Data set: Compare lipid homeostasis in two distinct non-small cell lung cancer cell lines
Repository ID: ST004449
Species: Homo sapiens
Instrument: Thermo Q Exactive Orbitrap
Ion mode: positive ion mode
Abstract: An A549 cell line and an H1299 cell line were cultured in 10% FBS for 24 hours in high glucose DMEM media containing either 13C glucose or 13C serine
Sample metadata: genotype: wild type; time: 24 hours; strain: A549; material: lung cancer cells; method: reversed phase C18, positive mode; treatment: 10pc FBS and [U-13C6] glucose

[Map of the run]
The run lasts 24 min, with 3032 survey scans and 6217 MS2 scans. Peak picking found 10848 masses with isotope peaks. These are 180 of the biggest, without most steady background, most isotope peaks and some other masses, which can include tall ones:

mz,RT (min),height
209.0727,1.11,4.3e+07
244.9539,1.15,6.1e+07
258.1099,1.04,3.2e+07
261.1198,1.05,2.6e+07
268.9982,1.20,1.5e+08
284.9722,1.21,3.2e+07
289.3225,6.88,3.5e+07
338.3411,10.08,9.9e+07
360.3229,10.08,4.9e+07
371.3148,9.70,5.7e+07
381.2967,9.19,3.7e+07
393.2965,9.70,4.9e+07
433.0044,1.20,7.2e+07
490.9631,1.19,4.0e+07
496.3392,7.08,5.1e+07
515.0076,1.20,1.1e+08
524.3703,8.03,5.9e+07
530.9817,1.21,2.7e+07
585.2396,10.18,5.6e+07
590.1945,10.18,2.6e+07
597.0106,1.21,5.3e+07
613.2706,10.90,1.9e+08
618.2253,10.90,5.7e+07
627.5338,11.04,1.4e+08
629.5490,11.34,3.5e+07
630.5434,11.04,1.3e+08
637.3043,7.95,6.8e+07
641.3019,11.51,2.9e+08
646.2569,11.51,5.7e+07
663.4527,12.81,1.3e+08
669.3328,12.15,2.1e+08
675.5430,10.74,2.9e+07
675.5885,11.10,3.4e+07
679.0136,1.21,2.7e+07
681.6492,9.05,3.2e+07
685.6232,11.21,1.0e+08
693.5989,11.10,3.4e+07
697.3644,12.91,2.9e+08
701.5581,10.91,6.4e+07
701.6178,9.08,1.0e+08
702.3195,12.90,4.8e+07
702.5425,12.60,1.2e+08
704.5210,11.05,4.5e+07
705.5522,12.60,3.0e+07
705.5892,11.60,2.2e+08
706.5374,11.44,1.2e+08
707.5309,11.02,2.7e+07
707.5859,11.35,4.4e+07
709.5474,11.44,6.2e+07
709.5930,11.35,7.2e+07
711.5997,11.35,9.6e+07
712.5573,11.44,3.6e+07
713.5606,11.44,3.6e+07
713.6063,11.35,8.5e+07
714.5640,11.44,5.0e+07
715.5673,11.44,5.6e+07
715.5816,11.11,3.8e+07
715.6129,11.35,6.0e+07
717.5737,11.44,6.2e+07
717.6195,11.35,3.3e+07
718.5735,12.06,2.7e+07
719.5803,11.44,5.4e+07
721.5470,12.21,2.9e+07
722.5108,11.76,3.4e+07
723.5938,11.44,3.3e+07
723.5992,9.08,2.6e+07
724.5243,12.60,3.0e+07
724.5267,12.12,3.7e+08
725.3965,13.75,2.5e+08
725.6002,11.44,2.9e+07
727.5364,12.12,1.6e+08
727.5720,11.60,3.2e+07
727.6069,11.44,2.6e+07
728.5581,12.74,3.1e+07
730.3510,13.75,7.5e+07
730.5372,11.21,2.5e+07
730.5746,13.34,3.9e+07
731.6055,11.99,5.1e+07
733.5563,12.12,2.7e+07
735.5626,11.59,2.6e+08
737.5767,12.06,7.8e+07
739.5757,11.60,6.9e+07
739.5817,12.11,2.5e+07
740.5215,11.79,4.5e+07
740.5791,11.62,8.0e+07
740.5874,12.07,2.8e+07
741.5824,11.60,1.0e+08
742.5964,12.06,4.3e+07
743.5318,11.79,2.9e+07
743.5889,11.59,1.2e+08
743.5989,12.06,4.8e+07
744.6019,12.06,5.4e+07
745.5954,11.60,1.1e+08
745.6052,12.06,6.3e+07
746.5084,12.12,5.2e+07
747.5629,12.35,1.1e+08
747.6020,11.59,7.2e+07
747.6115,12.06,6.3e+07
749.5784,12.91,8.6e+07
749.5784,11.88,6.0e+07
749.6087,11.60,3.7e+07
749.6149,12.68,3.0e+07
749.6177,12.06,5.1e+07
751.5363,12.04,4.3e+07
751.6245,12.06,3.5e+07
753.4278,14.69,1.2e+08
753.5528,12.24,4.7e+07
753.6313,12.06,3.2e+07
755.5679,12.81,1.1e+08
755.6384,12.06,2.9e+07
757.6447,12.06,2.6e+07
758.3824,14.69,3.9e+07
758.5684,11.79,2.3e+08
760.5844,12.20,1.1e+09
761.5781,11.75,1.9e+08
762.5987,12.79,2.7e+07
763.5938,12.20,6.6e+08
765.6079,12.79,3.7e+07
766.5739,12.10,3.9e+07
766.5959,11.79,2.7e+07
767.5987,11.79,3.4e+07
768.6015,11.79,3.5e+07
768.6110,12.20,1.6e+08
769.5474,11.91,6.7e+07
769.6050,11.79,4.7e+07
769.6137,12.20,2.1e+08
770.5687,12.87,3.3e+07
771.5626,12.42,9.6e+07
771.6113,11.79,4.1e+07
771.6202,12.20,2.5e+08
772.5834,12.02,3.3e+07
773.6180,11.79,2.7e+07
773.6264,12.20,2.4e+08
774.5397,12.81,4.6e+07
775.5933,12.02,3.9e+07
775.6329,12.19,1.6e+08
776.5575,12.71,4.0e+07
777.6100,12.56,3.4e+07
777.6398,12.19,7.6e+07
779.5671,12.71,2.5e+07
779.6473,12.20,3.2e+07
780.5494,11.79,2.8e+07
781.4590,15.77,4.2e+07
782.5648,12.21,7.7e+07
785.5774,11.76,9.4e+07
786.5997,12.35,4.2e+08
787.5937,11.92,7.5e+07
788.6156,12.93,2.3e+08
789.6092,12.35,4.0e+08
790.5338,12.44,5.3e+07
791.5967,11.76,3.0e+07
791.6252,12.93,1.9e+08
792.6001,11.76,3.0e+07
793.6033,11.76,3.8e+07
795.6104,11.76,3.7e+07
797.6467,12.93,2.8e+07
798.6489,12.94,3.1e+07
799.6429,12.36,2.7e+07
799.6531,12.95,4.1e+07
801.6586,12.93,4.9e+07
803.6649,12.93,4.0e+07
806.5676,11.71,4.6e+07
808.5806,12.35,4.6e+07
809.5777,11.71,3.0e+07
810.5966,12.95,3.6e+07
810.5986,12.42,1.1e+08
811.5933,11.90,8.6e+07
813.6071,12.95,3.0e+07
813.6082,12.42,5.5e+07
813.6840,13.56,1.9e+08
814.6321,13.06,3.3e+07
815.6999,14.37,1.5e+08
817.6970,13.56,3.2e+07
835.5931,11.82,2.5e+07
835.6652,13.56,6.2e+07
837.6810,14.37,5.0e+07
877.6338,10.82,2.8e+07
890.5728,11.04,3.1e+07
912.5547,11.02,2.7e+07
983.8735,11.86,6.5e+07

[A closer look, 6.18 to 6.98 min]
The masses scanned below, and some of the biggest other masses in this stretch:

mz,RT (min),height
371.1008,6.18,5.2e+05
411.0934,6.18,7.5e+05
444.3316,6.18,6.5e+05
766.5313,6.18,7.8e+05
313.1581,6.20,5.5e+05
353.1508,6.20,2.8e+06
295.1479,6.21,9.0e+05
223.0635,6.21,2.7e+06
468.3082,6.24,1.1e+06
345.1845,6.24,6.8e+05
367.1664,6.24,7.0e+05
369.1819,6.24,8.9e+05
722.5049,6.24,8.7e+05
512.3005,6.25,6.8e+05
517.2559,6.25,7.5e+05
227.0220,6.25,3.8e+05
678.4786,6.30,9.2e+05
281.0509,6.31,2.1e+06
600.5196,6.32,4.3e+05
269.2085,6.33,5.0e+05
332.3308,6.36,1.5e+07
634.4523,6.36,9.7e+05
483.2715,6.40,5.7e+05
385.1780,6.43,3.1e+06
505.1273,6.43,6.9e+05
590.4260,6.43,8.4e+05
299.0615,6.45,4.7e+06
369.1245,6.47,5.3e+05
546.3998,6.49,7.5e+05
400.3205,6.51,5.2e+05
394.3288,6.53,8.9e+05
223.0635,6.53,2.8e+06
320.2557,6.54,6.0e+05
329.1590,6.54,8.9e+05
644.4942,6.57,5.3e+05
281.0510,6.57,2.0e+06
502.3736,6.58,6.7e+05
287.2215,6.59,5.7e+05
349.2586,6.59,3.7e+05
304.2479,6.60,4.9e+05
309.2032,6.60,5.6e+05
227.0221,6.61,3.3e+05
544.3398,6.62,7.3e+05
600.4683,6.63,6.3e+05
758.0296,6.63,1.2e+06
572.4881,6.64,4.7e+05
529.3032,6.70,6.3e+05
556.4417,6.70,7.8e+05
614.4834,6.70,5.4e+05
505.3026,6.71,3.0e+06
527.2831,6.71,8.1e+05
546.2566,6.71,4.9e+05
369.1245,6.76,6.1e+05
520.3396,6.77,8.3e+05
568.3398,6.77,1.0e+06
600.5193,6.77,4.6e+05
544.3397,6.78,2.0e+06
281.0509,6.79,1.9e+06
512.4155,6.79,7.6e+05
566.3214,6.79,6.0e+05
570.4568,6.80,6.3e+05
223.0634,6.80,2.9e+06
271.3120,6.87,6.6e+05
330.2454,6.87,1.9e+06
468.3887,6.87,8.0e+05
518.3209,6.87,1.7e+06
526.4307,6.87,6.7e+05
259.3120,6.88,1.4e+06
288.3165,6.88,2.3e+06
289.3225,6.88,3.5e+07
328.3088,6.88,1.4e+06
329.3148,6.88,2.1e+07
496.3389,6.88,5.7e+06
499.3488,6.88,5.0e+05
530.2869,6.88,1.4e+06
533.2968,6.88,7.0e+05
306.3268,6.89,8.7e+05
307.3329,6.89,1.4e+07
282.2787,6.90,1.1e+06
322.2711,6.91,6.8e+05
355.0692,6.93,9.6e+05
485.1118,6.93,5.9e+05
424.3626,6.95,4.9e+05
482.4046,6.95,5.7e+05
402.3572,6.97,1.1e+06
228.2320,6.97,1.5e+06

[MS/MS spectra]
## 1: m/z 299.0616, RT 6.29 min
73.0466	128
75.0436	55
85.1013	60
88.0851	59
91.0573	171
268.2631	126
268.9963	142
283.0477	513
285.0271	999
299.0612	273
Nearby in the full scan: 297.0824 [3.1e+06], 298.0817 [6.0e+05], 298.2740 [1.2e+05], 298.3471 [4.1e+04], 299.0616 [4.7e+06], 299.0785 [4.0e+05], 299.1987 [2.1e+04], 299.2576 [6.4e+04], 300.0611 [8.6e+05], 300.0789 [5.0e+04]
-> By mass alone: 85.1013 C6H13+, 75.0436 C3H7O2+. No confident formula. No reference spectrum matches.

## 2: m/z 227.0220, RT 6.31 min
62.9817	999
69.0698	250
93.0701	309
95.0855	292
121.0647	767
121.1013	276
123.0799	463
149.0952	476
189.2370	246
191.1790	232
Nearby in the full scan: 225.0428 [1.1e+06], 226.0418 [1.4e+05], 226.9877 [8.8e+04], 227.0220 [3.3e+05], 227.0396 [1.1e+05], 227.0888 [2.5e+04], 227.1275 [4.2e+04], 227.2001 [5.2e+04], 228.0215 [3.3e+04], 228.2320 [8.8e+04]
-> By mass alone: 69.0698 C5H9+. No confident formula. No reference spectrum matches. The spectrum may be mixed.

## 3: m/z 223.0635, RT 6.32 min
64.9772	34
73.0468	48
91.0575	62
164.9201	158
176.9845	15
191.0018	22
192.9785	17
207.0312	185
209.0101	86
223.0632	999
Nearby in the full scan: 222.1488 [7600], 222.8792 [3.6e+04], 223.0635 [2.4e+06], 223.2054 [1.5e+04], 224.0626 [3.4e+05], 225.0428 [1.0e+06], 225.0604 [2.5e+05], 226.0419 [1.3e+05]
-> Reads as siloxane background ion.

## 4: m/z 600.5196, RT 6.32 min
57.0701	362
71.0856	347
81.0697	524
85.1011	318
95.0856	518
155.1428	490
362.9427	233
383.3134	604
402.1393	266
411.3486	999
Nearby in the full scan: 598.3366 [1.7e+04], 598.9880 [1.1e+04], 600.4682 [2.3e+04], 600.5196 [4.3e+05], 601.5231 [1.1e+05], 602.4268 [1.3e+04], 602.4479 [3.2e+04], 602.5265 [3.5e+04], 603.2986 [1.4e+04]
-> The ion is C35H70NO6+. Class: Glycerolipids.
Peak assignments:
  57.0701 C4H9+
  71.0856 C5H11+
  81.0697 C6H9+
  85.1011 C6H13+
  95.0856 C7H11+
  155.1428 C10H19O+
  383.3134 C23H43O4+

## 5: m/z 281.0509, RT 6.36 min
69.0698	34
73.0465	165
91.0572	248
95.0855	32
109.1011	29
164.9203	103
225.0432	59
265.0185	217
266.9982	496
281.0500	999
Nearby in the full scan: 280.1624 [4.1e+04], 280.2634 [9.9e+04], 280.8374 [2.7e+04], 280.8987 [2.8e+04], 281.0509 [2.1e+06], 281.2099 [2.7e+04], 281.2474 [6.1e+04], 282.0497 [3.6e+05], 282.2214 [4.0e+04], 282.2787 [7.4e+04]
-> Reads as siloxane background ion.

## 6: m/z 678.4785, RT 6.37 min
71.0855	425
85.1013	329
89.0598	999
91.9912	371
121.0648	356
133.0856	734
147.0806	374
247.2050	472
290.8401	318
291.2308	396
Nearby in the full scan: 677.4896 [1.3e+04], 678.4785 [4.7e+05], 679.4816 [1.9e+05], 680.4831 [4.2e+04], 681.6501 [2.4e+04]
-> Ion C35H68NO11+, likely [M+NH4]+ of C35H64O11; structure open. Class: Phenol ethers.
Ranked candidates for C35H64O11 [M+NH4]+:
  0.29 CCCCCCCCCc1ccc(OCCOCCOCCOCCOCCOCCOCCOCCOCCOCCO)cc1
  0.14 CCCCCCC(C)(C)c1ccc(OCCOCCOCCOCCOCCOCCOCCOCCOCCOCCO)cc1
  0.06 CC(C)C(C)CC(C)(C)c1ccc(OCCOCCOCCOCCOCCOCCOCCOCCOCCOCCO)cc1
  0.03 CC(C)CCCCCCc1ccc(OCCOCCOCCOCCOCCOCCOCCOCCOCCOCCO)cc1
  0.48 none of these
Peak assignments:
  71.0855 C5H11+
  85.1013 C6H13+
  89.0598 C4H9O2+
  121.0648 C8H9O+
  133.0856 C6H13O3+
  147.0806 C10H11O+
  247.2050 C17H27O+
  291.2308 C19H31O2+

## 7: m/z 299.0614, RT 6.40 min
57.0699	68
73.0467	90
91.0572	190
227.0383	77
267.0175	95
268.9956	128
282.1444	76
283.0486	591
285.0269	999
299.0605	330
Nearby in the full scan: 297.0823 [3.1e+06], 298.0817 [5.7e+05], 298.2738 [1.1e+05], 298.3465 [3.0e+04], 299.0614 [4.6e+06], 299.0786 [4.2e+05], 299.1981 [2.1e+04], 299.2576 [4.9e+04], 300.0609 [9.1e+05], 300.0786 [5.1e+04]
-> By mass alone: 57.0699 C4H9+. No confident formula. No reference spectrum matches.

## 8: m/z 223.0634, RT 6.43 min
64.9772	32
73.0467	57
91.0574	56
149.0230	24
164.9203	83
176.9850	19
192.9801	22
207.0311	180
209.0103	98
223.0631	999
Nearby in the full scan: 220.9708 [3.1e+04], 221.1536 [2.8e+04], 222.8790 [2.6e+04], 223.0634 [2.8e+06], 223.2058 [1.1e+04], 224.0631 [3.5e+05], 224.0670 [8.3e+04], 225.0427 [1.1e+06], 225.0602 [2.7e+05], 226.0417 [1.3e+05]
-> Reads as siloxane background ion.

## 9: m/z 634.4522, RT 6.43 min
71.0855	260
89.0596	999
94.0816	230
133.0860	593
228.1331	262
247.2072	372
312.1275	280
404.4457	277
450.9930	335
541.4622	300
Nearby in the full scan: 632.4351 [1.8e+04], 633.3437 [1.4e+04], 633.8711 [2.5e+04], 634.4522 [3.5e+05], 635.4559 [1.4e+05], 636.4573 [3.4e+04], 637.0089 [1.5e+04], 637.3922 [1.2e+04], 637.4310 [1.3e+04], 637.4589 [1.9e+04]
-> The ion is C33H64NO10+. Class: Phenol ethers.
Peak assignments:
  71.0855 C5H11+
  89.0596 C4H9O2+
  133.0860 C6H13O3+
  312.1275 C11H22NO9+

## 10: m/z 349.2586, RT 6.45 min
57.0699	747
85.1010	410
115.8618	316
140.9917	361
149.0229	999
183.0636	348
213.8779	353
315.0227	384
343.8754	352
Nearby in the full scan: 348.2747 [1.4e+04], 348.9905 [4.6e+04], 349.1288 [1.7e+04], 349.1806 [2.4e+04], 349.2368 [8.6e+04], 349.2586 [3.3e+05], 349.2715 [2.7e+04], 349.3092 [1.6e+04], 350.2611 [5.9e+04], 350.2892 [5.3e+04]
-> Best ion formula, uncertain: C18H37O6+.

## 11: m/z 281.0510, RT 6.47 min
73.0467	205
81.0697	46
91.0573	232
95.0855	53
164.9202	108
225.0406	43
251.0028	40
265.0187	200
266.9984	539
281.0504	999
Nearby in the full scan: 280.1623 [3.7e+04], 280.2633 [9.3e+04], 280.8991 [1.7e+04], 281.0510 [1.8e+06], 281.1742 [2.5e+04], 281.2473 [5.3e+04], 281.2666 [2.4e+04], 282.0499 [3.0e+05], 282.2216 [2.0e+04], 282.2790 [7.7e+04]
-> Reads as siloxane background ion.

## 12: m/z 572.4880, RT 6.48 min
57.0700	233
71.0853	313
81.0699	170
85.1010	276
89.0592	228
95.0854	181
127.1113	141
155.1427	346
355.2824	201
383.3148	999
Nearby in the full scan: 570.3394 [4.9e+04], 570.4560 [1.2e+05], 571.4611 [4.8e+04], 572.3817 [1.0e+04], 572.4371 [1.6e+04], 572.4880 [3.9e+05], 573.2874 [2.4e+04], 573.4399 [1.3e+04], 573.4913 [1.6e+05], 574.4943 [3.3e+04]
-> [M+NH4]+ of TG 30:0, C33H62O6 (rule-based lipid annotation).
Peak assignments:
  57.0700 C4H9+
  71.0853 C5H11+
  81.0699 C6H9+
  85.1010 C6H13+
  95.0854 C7H11+
  127.1113 C8H15O+
  155.1427 C10H19O+
  355.2824 C21H39O4+
  383.3148 C23H43O4+

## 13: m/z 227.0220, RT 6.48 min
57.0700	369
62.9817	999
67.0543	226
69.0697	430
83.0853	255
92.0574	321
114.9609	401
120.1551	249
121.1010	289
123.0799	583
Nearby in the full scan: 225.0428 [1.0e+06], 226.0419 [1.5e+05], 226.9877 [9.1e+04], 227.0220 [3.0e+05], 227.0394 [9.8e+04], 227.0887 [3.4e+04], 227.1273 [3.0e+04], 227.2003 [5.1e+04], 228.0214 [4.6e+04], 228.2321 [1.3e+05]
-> By mass alone: 69.0697 C5H9+, 67.0543 C5H7+, 57.0700 C4H9+. No confident formula. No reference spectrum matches. The spectrum may be mixed.

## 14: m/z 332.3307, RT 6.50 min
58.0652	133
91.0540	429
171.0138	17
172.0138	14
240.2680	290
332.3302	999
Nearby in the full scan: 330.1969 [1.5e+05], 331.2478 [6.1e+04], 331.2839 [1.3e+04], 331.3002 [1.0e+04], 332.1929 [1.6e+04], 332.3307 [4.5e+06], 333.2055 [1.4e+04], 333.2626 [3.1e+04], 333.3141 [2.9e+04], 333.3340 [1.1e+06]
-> Benzyl-dimethyl-tetradecylammonium, CCCCCCCCCCCCCC[N+](C)(C)Cc1ccccc1 or a close isomer (C23H42N, [M]+). Class: Benzene and substituted derivatives.
Peak assignments:
  58.0652 C3H8N+
  91.0540 C7H7+
  240.2680 C16H34N+ (C7H8 lost)
  332.3302 C23H42N+ precursor

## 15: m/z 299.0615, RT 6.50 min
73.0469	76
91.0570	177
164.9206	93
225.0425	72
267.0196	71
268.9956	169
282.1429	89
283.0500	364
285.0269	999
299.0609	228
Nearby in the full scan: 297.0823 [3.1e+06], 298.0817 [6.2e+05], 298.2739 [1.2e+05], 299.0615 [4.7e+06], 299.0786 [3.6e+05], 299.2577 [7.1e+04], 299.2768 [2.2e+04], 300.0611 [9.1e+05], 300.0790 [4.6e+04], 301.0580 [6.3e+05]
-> No confident formula. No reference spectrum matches.

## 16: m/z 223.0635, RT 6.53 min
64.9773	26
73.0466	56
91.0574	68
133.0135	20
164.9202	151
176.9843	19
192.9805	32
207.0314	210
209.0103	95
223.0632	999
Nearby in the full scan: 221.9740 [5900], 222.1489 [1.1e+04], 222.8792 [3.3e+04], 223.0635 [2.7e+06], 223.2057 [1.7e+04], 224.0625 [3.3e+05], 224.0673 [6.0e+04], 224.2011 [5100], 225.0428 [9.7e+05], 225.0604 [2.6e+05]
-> Reads as siloxane background ion.

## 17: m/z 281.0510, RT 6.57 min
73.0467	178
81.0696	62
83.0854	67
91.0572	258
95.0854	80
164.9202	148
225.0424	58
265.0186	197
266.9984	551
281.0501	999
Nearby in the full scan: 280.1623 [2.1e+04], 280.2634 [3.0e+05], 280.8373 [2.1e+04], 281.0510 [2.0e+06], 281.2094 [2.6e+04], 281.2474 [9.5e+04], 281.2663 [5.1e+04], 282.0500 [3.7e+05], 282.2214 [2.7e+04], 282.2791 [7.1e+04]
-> Reads as siloxane background ion.

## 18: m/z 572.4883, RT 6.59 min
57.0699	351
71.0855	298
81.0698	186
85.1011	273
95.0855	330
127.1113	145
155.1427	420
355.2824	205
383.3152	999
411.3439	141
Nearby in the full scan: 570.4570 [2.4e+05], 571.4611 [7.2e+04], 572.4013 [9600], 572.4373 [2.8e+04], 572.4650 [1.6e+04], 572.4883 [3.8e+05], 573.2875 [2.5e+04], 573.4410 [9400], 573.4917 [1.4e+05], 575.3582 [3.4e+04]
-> Lipid: TG 30:0 (C33H62O6, [M+NH4]+).
Peak assignments:
  57.0699 C4H9+
  71.0855 C5H11+
  81.0698 C6H9+
  85.1011 C6H13+
  95.0855 C7H11+
  127.1113 C8H15O+
  155.1427 C10H19O+
  355.2824 C21H39O4+
  383.3152 C23H43O4+

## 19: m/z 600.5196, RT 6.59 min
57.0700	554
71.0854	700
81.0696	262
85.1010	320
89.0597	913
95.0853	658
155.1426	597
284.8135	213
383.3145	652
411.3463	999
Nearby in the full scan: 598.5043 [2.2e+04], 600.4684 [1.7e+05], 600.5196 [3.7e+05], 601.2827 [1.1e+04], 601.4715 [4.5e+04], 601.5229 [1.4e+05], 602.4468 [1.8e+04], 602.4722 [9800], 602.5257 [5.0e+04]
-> triacylglycerol; TG 32:0; C35H66O6; [M+NH4]+.
Peak assignments:
  57.0700 C4H9+
  71.0854 C5H11+
  81.0696 C6H9+
  85.1010 C6H13+
  95.0853 C7H11+
  155.1426 C10H19O+
  383.3145 C23H43O4+
  411.3463 C25H47O4+

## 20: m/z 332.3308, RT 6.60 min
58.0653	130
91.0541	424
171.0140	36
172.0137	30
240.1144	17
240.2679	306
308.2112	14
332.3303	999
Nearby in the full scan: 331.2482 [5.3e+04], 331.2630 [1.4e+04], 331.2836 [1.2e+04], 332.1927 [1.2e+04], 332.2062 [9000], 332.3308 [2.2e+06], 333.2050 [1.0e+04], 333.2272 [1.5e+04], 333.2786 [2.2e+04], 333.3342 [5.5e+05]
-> Tentatively Benzyl-dimethyl-tetradecylammonium, CCCCCCCCCCCCCC[N+](C)(C)Cc1ccccc1 or a related isomer (C23H42N, [M]+). Class: Benzene and substituted derivatives.
Peak assignments:
  58.0653 C3H8N+
  91.0541 C7H7+
  240.2679 C16H34N+ (C7H8 lost)
  332.3303 C23H42N+ precursor

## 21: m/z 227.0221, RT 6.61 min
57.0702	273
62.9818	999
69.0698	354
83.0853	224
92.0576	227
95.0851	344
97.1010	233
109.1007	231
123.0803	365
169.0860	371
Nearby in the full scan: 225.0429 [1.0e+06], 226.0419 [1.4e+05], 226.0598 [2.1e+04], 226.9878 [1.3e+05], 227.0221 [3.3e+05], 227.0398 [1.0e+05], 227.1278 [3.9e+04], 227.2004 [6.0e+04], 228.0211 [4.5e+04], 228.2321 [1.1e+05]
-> By mass alone: 69.0698 C5H9+, 57.0702 C4H9+. No confident formula. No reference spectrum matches. The spectrum may be mixed.

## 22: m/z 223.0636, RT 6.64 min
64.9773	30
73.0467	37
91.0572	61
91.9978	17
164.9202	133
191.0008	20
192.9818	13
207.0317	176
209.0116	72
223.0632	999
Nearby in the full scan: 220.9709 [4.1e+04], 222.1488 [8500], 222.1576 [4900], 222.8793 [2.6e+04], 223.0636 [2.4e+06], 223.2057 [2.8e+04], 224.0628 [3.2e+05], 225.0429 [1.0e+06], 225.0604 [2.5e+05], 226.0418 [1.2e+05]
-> Reads as siloxane background ion.

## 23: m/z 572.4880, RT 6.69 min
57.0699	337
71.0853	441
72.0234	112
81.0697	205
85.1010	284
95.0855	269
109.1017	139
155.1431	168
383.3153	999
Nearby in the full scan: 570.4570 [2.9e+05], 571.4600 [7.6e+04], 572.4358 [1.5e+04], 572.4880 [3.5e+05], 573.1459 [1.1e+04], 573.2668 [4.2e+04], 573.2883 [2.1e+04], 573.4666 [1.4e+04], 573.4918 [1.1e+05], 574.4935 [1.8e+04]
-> [M+NH4]+ of TG 30:0, C33H62O6 (rule-based lipid annotation).
Peak assignments:
  57.0699 C4H9+
  71.0853 C5H11+
  81.0697 C6H9+
  85.1010 C6H13+
  95.0855 C7H11+
  109.1017 C8H13+
  155.1431 C10H19O+
  383.3153 C23H43O4+

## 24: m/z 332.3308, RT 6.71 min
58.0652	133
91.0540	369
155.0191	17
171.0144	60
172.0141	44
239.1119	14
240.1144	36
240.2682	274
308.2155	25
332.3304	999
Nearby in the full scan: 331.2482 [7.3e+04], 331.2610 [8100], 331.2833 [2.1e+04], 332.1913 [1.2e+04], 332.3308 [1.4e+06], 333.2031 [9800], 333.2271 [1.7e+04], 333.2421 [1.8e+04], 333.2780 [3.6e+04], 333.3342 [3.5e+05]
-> Tentatively Benzyl-dimethyl-tetradecylammonium, CCCCCCCCCCCCCC[N+](C)(C)Cc1ccccc1 or a related isomer (C23H42N, [M]+). Class: Benzene and substituted derivatives.
Peak assignments:
  58.0652 C3H8N+
  91.0540 C7H7+
  240.2682 C16H34N+ (C7H8 lost)
  332.3304 C23H42N+ precursor

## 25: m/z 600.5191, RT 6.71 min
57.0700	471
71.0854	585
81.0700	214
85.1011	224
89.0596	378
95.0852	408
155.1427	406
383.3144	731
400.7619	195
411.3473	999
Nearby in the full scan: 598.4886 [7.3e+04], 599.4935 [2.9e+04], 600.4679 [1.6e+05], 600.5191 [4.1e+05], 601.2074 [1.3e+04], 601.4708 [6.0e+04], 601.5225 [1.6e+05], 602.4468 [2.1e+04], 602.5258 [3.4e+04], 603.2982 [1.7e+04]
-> [M+NH4]+ of TG 32:0, C35H66O6 (rule-based lipid annotation). Only the total of carbons and double bonds is known.
Peak assignments:
  57.0700 C4H9+
  71.0854 C5H11+
  81.0700 C6H9+
  85.1011 C6H13+
  95.0852 C7H11+
  155.1427 C10H19O+
  383.3144 C23H43O4+
  411.3473 C25H47O4+

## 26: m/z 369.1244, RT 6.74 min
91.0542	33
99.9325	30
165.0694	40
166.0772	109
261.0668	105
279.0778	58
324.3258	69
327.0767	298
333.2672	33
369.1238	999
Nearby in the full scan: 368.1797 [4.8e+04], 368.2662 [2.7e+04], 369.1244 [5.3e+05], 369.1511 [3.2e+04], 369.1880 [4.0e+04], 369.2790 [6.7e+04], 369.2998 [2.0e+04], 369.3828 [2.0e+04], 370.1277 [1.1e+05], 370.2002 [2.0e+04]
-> Ion C21H22O4P+, likely [M+H]+ of C21H21O4P; structure open. Class: Organic phosphoric acids and derivatives.
Peak assignments:
  91.0542 C7H7+
  165.0694 C13H9+
  166.0772 C13H10+•
  261.0668 C14H14O3P+
  279.0778 C14H16O4P+ (C7H6 lost)
  327.0767 C18H16O4P+ (C3H6 lost)
  369.1238 C21H22O4P+ precursor

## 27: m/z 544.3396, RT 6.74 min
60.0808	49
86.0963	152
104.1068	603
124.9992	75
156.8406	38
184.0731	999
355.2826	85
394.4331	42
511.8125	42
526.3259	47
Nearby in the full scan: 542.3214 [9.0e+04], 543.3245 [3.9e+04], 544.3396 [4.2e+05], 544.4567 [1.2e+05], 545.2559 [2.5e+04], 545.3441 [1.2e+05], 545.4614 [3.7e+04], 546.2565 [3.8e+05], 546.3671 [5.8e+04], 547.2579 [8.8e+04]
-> LPC 20:4, C28H50NO7P, [M+H]+; lysophosphatidylcholine by its class-specific fragments.
Peak assignments:
  60.0808 C3H10N+
  86.0963 C5H12N+
  104.1068 C5H14NO+
  124.9992 C2H6O4P+
  184.0731 C5H15NO4P+
  355.2826 C21H39O4+
  526.3259 C28H49NO6P+ (H2O lost)

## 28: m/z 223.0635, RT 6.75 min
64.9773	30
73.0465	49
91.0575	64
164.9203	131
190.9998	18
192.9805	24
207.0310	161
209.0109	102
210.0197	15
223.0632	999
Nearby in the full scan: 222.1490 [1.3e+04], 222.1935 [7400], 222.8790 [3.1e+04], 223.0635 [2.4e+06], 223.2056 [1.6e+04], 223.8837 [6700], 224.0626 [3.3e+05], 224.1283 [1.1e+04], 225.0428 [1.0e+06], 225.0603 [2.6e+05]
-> Reads as siloxane background ion.

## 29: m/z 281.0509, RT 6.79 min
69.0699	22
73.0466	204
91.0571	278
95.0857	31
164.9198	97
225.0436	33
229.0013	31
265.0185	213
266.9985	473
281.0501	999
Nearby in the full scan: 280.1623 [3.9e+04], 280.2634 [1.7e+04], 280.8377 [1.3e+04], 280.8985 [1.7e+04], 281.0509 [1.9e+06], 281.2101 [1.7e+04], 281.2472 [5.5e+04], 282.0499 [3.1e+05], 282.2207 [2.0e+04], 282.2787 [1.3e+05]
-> Reads as siloxane background ion.

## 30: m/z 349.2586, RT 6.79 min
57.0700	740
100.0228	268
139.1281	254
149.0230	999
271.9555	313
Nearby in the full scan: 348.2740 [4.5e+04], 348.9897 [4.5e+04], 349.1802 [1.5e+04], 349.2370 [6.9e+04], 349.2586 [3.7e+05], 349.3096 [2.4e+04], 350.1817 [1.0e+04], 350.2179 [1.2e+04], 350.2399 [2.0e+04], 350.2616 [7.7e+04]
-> Best ion formula, uncertain: C18H37O6+.

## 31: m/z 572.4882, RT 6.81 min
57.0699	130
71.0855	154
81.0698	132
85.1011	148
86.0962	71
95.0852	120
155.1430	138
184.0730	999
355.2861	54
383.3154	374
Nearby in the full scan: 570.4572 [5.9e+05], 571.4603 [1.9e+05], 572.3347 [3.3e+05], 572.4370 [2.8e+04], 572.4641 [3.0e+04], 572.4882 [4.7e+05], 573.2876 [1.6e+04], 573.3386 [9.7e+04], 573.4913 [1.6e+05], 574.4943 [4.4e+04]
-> [M+NH4]+ of TG 30:0, C33H62O6 (rule-based lipid annotation).
Peak assignments:
  57.0699 C4H9+
  71.0855 C5H11+
  81.0698 C6H9+
  85.1011 C6H13+
  95.0852 C7H11+
  155.1430 C10H19O+
  383.3154 C23H43O4+

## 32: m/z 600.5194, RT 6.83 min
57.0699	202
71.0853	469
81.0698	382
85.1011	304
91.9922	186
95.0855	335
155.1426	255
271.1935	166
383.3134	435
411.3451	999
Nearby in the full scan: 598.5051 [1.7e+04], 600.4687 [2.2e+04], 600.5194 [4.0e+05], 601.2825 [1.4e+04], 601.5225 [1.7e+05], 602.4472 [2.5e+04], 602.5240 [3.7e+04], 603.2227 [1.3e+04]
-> [M+NH4]+ of TG 32:0, C35H66O6 (rule-based lipid annotation).
Peak assignments:
  57.0699 C4H9+
  71.0853 C5H11+
  81.0698 C6H9+
  85.1011 C6H13+
  95.0855 C7H11+
  155.1426 C10H19O+
  271.1935 C18H25NO+•
  383.3134 C23H43O4+
  411.3451 C25H47O4+

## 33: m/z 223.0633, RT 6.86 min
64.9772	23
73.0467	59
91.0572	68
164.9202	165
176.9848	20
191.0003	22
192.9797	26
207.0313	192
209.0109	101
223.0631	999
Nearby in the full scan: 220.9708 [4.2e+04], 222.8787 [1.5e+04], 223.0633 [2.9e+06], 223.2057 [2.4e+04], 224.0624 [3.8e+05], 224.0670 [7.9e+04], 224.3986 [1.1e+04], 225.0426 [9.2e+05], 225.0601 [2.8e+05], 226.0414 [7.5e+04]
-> Reads as siloxane background ion.

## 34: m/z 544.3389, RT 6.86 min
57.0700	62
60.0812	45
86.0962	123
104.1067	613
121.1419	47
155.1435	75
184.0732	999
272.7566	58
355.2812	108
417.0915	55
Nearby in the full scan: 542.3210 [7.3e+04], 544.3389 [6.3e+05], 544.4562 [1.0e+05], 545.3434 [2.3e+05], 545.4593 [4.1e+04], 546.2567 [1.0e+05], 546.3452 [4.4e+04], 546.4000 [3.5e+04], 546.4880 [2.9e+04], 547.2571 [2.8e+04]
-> [M+H]+ of LPC 20:4, C28H50NO7P (rule-based lipid annotation).
Peak assignments:
  57.0700 C4H9+
  60.0812 C3H10N+
  86.0962 C5H12N+
  104.1067 C5H14NO+
  155.1435 C10H19O+
  184.0732 C5H15NO4P+

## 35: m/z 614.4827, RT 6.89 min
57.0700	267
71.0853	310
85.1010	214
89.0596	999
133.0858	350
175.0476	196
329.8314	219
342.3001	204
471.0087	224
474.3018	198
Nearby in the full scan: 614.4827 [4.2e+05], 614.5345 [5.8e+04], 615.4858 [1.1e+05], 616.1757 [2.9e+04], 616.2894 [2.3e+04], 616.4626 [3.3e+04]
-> Tentatively CCCCCCCCCCCCCOCCOCCOCCOCCOCCOCCOCCOCCOCCO or a related isomer (C31H64O10, [M+NH4]+).
Ranked candidates for C31H64O10 [M+NH4]+:
  0.39 CCCCCCCCCCCCCOCCOCCOCCOCCOCCOCCOCCOCCOCCO
  0.61 none of these
Peak assignments:
  57.0700 C4H9+
  71.0853 C5H11+
  85.1010 C6H13+
  89.0596 C4H9O2+
  133.0858 C6H13O3+

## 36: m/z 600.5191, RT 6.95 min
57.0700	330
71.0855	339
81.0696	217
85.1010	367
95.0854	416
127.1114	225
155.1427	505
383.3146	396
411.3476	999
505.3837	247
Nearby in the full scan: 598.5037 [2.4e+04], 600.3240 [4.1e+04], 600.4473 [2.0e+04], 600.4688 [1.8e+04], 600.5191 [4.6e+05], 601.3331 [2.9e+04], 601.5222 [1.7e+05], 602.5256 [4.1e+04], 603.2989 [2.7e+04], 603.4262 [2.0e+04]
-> triacylglycerol; TG 32:0; C35H66O6; [M+NH4]+.
Peak assignments:
  57.0700 C4H9+
  71.0855 C5H11+
  81.0696 C6H9+
  85.1010 C6H13+
  95.0854 C7H11+
  127.1114 C8H15O+
  155.1427 C10H19O+
  383.3146 C23H43O4+
  411.3476 C25H47O4+

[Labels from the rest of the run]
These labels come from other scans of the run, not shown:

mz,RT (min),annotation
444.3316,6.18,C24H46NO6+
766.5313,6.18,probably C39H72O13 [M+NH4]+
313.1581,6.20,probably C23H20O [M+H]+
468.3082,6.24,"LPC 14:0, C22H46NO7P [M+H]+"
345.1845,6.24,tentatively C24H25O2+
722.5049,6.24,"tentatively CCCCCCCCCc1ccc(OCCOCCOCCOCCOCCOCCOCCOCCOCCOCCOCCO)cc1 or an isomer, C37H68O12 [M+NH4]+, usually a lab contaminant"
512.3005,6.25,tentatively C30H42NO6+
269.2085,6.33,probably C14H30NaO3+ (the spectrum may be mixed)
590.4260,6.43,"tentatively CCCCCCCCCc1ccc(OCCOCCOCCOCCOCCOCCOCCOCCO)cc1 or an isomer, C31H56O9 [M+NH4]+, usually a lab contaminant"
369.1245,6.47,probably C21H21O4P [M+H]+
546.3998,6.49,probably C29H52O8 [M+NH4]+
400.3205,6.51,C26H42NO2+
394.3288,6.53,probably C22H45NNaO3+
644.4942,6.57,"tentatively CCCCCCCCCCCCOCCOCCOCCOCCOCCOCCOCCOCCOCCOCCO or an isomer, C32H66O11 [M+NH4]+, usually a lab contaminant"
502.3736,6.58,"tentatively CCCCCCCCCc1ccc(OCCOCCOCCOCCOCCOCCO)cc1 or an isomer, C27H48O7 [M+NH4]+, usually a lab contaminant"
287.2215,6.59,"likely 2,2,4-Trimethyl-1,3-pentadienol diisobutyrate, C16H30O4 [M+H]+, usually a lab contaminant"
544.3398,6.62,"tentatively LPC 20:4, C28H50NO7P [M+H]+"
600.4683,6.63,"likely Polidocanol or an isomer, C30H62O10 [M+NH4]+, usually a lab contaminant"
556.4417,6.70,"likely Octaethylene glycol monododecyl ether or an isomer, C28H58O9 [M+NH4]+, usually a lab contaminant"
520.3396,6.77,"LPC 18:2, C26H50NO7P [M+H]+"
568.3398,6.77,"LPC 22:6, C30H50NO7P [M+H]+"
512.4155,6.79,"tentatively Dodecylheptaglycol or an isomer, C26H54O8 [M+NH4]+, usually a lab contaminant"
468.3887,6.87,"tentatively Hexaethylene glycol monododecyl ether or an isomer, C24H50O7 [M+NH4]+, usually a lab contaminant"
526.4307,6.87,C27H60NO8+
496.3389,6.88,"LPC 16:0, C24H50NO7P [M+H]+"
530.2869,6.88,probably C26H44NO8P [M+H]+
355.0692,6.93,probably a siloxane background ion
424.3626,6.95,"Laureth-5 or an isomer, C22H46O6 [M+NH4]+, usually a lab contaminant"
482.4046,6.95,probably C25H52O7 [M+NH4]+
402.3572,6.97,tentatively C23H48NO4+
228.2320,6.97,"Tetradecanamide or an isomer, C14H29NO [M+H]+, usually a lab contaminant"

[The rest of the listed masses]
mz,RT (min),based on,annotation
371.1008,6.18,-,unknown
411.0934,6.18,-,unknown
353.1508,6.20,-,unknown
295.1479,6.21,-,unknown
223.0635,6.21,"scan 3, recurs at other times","probably a siloxane background ion (perhaps background, or a peak's tail)"
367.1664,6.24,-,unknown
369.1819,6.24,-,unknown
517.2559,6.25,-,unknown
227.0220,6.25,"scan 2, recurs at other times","unknown (perhaps background, or a peak's tail)"
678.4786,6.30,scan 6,probably C35H64O11 [M+NH4]+
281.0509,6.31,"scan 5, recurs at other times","probably a siloxane background ion (perhaps background, or a peak's tail)"
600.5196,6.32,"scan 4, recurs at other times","C35H70NO6+ (perhaps background, or a peak's tail)"
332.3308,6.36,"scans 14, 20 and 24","Benzyl-dimethyl-tetradecylammonium or an isomer, C23H42N [M]+, usually a lab contaminant"
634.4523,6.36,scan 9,C33H64NO10+
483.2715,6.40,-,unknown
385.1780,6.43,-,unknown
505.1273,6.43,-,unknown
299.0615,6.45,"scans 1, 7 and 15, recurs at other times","unknown (perhaps background, or a peak's tail)"
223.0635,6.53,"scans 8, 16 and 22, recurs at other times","probably a siloxane background ion (perhaps background, or a peak's tail)"
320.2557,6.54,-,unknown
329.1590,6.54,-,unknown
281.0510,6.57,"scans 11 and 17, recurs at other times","probably a siloxane background ion (perhaps background, or a peak's tail)"
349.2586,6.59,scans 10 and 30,tentatively C18H37O6+
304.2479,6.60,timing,"probably [M+NH4]+ of the molecule that gives 287.2215 (C16H30O4), usually a lab contaminant"
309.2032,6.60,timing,"probably [M+Na]+ of the molecule that gives 287.2215 (C16H30O4), usually a lab contaminant"
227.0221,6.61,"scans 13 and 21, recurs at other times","unknown (perhaps background, or a peak's tail)"
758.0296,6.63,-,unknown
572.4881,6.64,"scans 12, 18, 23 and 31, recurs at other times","TG 30:0, C33H62O6 [M+NH4]+ (perhaps background, or a peak's tail)"
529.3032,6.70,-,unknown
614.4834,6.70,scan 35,"tentatively CCCCCCCCCCCCCOCCOCCOCCOCCOCCOCCOCCOCCOCCO or an isomer, C31H64O10 [M+NH4]+, usually a lab contaminant"
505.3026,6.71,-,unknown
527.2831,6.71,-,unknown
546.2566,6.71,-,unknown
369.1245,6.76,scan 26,probably C21H21O4P [M+H]+
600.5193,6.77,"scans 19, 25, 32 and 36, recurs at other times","TG 32:0, C35H66O6 [M+NH4]+ (perhaps background, or a peak's tail)"
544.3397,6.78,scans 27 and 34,"LPC 20:4, C28H50NO7P [M+H]+"
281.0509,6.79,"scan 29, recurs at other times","probably a siloxane background ion (perhaps background, or a peak's tail)"
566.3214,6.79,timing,probably [M+Na]+ of the molecule that gives 544.3397 (LPC 20:4)
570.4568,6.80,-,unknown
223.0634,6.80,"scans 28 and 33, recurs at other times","probably a siloxane background ion (perhaps background, or a peak's tail)"
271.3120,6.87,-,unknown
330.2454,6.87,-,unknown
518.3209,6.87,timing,probably [M+Na]+ of the molecule that gives 496.3389 (LPC 16:0)
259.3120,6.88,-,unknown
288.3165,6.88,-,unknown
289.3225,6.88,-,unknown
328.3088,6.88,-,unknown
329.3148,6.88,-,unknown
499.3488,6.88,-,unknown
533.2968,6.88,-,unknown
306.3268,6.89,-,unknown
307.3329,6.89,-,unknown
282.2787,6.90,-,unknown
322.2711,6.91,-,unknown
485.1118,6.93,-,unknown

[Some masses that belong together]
- At 6.59 min, 3 masses probably come from one molecule, likely 2,2,4-Trimethyl-1,3-pentadienol diisobutyrate (C16H30O4), usually a lab contaminant: 287.2215 [M+H]+, 309.2032 [M+Na]+ and 304.2479 [M+NH4]+.
- At 6.78 min, 2 masses probably come from one molecule, LPC 20:4 (C28H50NO7P): 544.3397 [M+H]+ and 566.3214 [M+Na]+.
- At 6.88 min, 2 masses probably come from one molecule, LPC 16:0 (C24H50NO7P): 496.3389 [M+H]+ and 518.3209 [M+Na]+.